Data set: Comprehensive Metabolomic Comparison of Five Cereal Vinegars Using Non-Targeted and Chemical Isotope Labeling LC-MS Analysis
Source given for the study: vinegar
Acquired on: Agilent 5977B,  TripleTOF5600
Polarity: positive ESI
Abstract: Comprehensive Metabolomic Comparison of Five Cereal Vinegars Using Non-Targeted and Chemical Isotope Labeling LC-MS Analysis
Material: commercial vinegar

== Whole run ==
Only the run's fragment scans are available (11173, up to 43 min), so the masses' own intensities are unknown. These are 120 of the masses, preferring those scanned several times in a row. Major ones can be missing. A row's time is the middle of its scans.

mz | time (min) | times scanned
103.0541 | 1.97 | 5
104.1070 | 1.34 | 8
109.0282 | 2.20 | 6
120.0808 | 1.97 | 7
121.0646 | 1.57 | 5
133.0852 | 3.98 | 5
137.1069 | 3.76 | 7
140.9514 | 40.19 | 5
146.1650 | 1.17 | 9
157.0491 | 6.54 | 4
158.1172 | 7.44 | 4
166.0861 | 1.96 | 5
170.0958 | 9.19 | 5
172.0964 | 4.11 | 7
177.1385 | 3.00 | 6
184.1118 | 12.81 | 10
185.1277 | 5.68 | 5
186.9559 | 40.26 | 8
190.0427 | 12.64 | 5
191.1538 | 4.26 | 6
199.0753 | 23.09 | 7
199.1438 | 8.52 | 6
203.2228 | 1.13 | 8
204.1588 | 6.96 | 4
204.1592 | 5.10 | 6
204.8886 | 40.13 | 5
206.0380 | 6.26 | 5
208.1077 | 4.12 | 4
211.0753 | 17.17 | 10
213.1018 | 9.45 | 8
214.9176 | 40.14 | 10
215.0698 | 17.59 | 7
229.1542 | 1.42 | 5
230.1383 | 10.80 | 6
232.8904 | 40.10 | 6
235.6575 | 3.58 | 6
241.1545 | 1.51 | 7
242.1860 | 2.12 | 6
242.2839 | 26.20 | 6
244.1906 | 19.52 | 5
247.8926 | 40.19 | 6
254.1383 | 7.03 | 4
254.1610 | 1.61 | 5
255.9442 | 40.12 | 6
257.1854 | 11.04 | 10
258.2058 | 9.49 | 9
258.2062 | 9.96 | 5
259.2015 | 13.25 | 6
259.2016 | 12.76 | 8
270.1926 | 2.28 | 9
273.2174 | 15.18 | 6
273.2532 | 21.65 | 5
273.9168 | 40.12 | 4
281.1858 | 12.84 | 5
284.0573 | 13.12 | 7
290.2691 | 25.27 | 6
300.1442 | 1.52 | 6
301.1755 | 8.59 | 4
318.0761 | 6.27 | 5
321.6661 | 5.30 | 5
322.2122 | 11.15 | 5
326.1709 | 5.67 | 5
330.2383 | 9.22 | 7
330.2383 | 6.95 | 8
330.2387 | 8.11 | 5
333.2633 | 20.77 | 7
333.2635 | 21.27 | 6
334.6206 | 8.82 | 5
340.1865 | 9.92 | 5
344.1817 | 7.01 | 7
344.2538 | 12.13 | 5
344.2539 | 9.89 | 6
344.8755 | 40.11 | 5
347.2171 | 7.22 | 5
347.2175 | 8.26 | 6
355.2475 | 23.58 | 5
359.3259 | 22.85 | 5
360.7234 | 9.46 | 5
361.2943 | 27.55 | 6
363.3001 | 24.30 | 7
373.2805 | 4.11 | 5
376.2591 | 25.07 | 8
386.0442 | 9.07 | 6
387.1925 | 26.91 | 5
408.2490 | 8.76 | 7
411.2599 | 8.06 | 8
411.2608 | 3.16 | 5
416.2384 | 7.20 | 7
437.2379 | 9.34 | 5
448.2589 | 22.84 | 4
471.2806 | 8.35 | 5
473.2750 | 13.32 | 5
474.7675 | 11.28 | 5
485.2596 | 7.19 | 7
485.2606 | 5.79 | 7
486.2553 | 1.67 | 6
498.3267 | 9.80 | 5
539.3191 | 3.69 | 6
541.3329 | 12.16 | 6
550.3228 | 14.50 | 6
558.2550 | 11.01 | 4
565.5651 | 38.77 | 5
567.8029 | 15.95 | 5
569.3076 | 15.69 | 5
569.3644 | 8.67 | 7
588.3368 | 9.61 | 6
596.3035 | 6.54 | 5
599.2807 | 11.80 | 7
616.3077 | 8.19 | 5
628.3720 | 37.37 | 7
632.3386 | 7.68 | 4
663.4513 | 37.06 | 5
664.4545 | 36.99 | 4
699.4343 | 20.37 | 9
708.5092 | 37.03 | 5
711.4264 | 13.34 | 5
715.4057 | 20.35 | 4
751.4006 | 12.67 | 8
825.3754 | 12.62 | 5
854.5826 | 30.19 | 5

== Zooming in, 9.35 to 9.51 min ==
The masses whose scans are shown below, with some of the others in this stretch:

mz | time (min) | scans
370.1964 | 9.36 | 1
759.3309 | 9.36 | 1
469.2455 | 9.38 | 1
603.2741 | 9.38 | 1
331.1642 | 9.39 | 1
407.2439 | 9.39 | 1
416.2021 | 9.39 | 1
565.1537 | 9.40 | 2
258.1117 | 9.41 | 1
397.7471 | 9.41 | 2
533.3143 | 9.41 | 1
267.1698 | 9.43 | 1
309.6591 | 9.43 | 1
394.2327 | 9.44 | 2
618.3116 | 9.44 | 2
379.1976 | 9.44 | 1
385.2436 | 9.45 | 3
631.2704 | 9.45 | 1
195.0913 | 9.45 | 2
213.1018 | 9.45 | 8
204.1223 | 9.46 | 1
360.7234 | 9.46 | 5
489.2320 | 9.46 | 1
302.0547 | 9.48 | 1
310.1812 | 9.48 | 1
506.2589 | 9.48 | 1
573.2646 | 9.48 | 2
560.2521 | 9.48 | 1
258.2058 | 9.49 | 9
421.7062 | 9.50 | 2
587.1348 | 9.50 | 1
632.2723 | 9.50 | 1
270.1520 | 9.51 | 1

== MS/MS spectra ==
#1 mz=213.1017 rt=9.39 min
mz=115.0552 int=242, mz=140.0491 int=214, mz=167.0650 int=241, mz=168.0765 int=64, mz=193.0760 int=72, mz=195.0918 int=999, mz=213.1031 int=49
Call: Composition C13H13N2O+; not identified further. Likely class: Harmala alkaloids.
Fragment ions: 115.0552 C9H7+; 140.0491 C10H6N+; 195.0918 C13H11N2+; 213.1031 C13H13N2O+ precursor

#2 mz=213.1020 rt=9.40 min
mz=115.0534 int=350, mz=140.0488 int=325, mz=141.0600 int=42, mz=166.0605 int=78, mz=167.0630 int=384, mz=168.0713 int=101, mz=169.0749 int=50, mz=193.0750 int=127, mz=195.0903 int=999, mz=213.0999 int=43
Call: Tentative composition C13H13N2O+. Another ion of the same compound would help confirm this.

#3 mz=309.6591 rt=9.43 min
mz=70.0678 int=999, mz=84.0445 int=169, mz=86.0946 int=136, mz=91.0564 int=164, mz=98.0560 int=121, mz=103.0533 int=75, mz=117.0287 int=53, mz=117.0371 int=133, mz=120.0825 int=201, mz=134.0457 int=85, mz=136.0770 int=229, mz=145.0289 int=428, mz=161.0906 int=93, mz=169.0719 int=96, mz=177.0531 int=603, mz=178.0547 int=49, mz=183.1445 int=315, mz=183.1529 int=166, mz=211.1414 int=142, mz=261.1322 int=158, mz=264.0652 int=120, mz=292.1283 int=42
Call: Low-mass fragments fit 84.0445 C4H6NO+. Often a marker: 84.0445 (glutamate or glutamine fragment); isomers are possible. Formula: undetermined. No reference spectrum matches.

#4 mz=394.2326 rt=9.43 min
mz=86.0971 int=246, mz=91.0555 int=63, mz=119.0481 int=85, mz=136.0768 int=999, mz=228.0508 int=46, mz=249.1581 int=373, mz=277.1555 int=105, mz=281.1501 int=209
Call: [M+H]+ of C20H31N3O5; a weak lead is Ile-Tyr-Val, CCC(C)C(N)C(=O)NC(Cc1ccc(O)cc1)C(=O)NC(C(=O)O)C(C)C or something close to it.
Fragment ions: 86.0971 C5H12N+; 91.0555 C7H7+; 136.0768 C8H10NO+; 277.1555 C15H21N2O3+; 281.1501 C14H21N2O4+
Possible structures for C20H31N3O5 [M+H]+ (probability): Ile-Tyr-Val, CCC(C)C(N)C(=O)NC(Cc1ccc(O)cc1)C(=O)NC(C(=O)O)C(C)C, p=28%; Tyr-Ile-Val, CCC(C)C(NC(=O)C(N)Cc1ccc(O)cc1)C(=O)NC(C(=O)O)C(C)C, p=5%; Leu-Tyr-Val, CC(C)CC(N)C(=O)NC(Cc1ccc(O)cc1)C(=O)NC(C(=O)O)C(C)C, p=5%; Tyr-Leu-Val, CC(C)CC(NC(=O)C(N)Cc1ccc(O)cc1)C(=O)NC(C(=O)O)C(C)C, p=4%; other, p=58%

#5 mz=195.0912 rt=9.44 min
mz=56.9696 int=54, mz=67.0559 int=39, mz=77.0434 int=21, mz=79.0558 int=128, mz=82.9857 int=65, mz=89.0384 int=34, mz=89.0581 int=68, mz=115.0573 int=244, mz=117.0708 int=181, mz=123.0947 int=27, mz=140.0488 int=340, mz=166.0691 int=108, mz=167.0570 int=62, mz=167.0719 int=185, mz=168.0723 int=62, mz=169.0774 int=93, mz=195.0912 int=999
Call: Composition C13H11N2+; not identified further.

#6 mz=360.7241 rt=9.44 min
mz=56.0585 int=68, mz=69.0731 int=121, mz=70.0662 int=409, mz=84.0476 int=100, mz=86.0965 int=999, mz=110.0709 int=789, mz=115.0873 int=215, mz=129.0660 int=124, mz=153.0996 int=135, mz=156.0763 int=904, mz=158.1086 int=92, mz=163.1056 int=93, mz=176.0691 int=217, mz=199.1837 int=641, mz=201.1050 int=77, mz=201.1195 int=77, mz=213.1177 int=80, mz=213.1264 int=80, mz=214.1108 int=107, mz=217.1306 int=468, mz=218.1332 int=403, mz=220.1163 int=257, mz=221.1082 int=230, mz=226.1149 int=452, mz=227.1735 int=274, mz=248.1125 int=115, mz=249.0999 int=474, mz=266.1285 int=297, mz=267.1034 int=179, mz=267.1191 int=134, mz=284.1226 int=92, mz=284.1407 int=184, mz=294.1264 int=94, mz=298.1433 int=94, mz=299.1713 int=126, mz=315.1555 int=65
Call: Low-mass fragments fit 115.0873 C5H11N2O+, 110.0709 C5H8N3+, 86.0965 C5H12N+, 70.0662 C4H8N+. Often a marker: 110.0709 (histidine immonium), 86.0965 (leucine or isoleucine immonium), 70.0662 (proline immonium); isomers are possible. Formula: undetermined. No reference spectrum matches.

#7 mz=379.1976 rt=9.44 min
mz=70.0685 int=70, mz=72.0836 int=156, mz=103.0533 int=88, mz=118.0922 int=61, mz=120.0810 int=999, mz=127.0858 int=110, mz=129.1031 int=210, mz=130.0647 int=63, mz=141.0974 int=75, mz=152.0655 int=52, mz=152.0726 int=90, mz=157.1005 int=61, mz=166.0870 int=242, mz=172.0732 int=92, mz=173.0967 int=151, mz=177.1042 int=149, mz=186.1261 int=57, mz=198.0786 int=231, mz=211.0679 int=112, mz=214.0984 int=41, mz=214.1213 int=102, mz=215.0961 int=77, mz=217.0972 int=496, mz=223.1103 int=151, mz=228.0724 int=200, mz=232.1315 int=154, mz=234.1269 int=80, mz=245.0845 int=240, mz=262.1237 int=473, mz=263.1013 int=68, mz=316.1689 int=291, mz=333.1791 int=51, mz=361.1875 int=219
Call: [M+H]+ of C18H26N4O5; a weak lead is Phe-Asn-Val, CC(C)C(NC(=O)C(CC(N)=O)NC(=O)C(N)Cc1ccccc1)C(=O)O or something close to it. Likely class: Polypeptides.
Fragment ions: 103.0533 C8H7+; 120.0810 C8H10N+; 127.0858 C6H11N2O+; 129.1031 C6H13N2O+; 130.0647 C9H8N+; 157.1005 C12H13+; 166.0870 C9H12NO2+; 173.0967 C12H13O+; 198.0786 C12H10N2O+•; 214.0984 C12H12N3O+; 217.0972 C12H13N2O2+; 234.1269 C17H16N+; 245.0845 C17H11NO+•; 263.1013 C13H15N2O4+; 361.1875 C18H25N4O4+

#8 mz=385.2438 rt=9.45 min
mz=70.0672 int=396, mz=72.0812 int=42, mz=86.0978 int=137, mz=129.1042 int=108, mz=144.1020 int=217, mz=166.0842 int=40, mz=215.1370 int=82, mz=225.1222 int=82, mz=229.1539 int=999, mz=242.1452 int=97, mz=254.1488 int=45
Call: C18H33N4O5+; most likely C18H32N4O5 as [M+H]+. No structure assigned. Likely class: Polypeptides.
Fragment ions: 72.0812 C4H10N+; 144.1020 C7H14NO2+; 225.1222 C11H17N2O3+; 229.1539 C11H21N2O3+; 254.1488 C12H20N3O3+
Possible structures for C18H32N4O5 [M+H]+ (probability): CC(C)CC(NC(=O)C1CCCN1C(=O)CNC(=O)C(N)C(C)C)C(=O)O (in silico), p=4%; CCC(C)C(NC(=O)C1CCCN1C(=O)CNC(=O)C(N)C(C)C)C(=O)O (in silico), p=4%; CCC(C)C(NC(=O)C1CCCN1C(=O)C(NC(=O)CN)C(C)C)C(=O)O (in silico), p=3%; other, p=89%

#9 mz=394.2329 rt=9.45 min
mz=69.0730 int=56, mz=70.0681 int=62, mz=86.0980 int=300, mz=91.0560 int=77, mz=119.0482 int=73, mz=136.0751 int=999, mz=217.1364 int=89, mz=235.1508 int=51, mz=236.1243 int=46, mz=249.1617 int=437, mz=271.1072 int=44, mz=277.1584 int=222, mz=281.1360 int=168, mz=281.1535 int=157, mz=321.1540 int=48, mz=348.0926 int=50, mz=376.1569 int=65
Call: [M+H]+ of C20H31N3O5; a weak lead is Ile-Tyr-Val, CCC(C)C(N)C(=O)NC(Cc1ccc(O)cc1)C(=O)NC(C(=O)O)C(C)C or something close to it.
Fragment ions: 136.0751 C8H10NO+; 236.1243 C8H18N3O5+; 249.1617 C14H21N2O2+; 277.1584 C18H19N3+•; 281.1360 C13H19N3O4+•; 281.1535 C19H21O2+
Possible structures for C20H31N3O5 [M+H]+ (probability): Ile-Tyr-Val, CCC(C)C(N)C(=O)NC(Cc1ccc(O)cc1)C(=O)NC(C(=O)O)C(C)C, p=28%; Tyr-Ile-Val, CCC(C)C(NC(=O)C(N)Cc1ccc(O)cc1)C(=O)NC(C(=O)O)C(C)C, p=5%; Leu-Tyr-Val, CC(C)CC(N)C(=O)NC(Cc1ccc(O)cc1)C(=O)NC(C(=O)O)C(C)C, p=5%; Tyr-Leu-Val, CC(C)CC(NC(=O)C(N)Cc1ccc(O)cc1)C(=O)NC(C(=O)O)C(C)C, p=4%; other, p=58%

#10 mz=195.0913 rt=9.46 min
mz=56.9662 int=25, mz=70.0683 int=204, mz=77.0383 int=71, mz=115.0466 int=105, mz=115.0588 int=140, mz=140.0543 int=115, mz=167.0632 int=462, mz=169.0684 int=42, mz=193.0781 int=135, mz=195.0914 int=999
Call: Composition C13H11N2+; not identified further. Another ion of the same compound would help confirm this.

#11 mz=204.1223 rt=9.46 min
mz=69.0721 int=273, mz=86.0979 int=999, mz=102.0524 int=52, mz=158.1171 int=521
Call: Tentative composition C9H18NO4+. The call may need more than this one scan.

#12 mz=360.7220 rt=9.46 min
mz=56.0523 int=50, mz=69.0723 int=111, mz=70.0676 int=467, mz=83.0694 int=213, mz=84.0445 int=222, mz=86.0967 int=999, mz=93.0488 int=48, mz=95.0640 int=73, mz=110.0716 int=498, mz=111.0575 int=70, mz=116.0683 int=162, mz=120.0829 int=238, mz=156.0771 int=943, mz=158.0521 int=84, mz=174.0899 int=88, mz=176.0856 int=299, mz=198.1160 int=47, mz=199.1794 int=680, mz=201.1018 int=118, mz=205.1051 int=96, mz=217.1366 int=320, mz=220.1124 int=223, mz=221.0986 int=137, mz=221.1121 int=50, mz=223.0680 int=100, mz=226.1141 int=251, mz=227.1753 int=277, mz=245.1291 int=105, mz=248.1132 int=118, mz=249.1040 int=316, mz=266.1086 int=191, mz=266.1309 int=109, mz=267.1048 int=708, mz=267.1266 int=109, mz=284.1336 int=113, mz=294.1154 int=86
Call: Low-mass fragments fit 86.0967 C5H12N+, 84.0445 C4H6NO+. Often a marker: 86.0967 (leucine or isoleucine immonium), 84.0445 (glutamate or glutamine fragment); isomers are possible. Formula: undetermined. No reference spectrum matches.

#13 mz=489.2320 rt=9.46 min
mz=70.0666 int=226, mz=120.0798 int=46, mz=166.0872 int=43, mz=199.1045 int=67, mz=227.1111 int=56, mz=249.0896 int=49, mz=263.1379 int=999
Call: C24H33N4O7+; most likely C24H32N4O7 as [M+H]+. No structure assigned. Likely class: Polypeptides.
Fragment ions: 120.0798 C8H10N+; 166.0872 C9H12NO2+; 199.1045 C4H15N4O5+; 263.1379 C14H19N2O3+

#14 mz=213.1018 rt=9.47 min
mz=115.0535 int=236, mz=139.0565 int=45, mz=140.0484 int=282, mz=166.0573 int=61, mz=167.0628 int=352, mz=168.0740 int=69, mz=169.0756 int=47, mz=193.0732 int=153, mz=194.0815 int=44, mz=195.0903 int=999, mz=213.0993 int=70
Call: Composition C13H13N2O+; not identified further. Another ion of the same compound would help confirm this.

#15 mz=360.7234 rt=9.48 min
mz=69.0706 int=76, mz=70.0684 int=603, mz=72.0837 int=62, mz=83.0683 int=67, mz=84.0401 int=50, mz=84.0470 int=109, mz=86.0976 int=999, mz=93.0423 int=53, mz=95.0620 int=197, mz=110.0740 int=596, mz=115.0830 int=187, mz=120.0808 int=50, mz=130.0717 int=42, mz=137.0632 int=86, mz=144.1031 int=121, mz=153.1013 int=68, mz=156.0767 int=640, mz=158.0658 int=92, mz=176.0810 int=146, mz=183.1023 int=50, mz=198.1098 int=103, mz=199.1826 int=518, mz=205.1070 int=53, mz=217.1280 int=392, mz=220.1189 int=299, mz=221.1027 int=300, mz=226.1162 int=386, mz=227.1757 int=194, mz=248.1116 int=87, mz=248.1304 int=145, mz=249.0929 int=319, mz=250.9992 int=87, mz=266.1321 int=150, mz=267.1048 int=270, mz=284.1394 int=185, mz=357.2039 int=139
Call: Low-mass fragments fit 144.1031 C7H14NO2+, 120.0808 C8H10N+, 86.0976 C5H12N+, 69.0706 C5H9+. Often a marker: 86.0976 (leucine or isoleucine immonium); isomers are possible. Formula: undetermined. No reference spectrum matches.

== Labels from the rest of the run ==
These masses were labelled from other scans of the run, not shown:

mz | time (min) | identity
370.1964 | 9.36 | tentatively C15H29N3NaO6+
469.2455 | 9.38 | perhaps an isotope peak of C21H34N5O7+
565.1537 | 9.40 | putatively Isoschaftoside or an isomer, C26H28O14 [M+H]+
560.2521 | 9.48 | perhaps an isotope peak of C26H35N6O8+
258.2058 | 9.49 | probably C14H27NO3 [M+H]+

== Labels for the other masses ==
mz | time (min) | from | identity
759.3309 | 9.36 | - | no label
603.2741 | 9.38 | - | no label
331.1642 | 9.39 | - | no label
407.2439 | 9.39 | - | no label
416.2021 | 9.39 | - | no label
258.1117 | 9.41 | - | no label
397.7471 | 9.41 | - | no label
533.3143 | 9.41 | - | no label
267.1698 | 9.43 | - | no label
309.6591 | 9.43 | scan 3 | no label
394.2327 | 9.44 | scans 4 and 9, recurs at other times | tentatively Ile-Tyr-Val or an isomer, C20H31N3O5 [M+H]+ (perhaps background, or a peak's tail)
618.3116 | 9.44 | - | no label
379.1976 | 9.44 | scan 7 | tentatively Phe-Asn-Val or an isomer, C18H26N4O5 [M+H]+
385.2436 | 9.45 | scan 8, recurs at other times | probably C18H32N4O5 [M+H]+ (perhaps background, or a peak's tail)
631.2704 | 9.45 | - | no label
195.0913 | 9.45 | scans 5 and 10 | probably C13H11N2+
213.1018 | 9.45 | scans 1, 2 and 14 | C13H13N2O+
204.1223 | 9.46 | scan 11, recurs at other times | tentatively C9H18NO4+ (perhaps background, or a peak's tail)
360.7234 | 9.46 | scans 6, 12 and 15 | no label
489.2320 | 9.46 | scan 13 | probably C24H32N4O7 [M+H]+
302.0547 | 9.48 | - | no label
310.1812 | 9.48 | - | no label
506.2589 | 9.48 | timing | probably [M+NH4]+ of the molecule that gives 489.2320 (C24H32N4O7)
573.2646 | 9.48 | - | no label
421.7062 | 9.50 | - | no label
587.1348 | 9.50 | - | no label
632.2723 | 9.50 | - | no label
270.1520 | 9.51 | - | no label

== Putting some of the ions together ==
- At 9.46 min, 2 masses probably come from one molecule, C24H32N4O7: 489.2320 [M+H]+ and 506.2589 [M+NH4]+.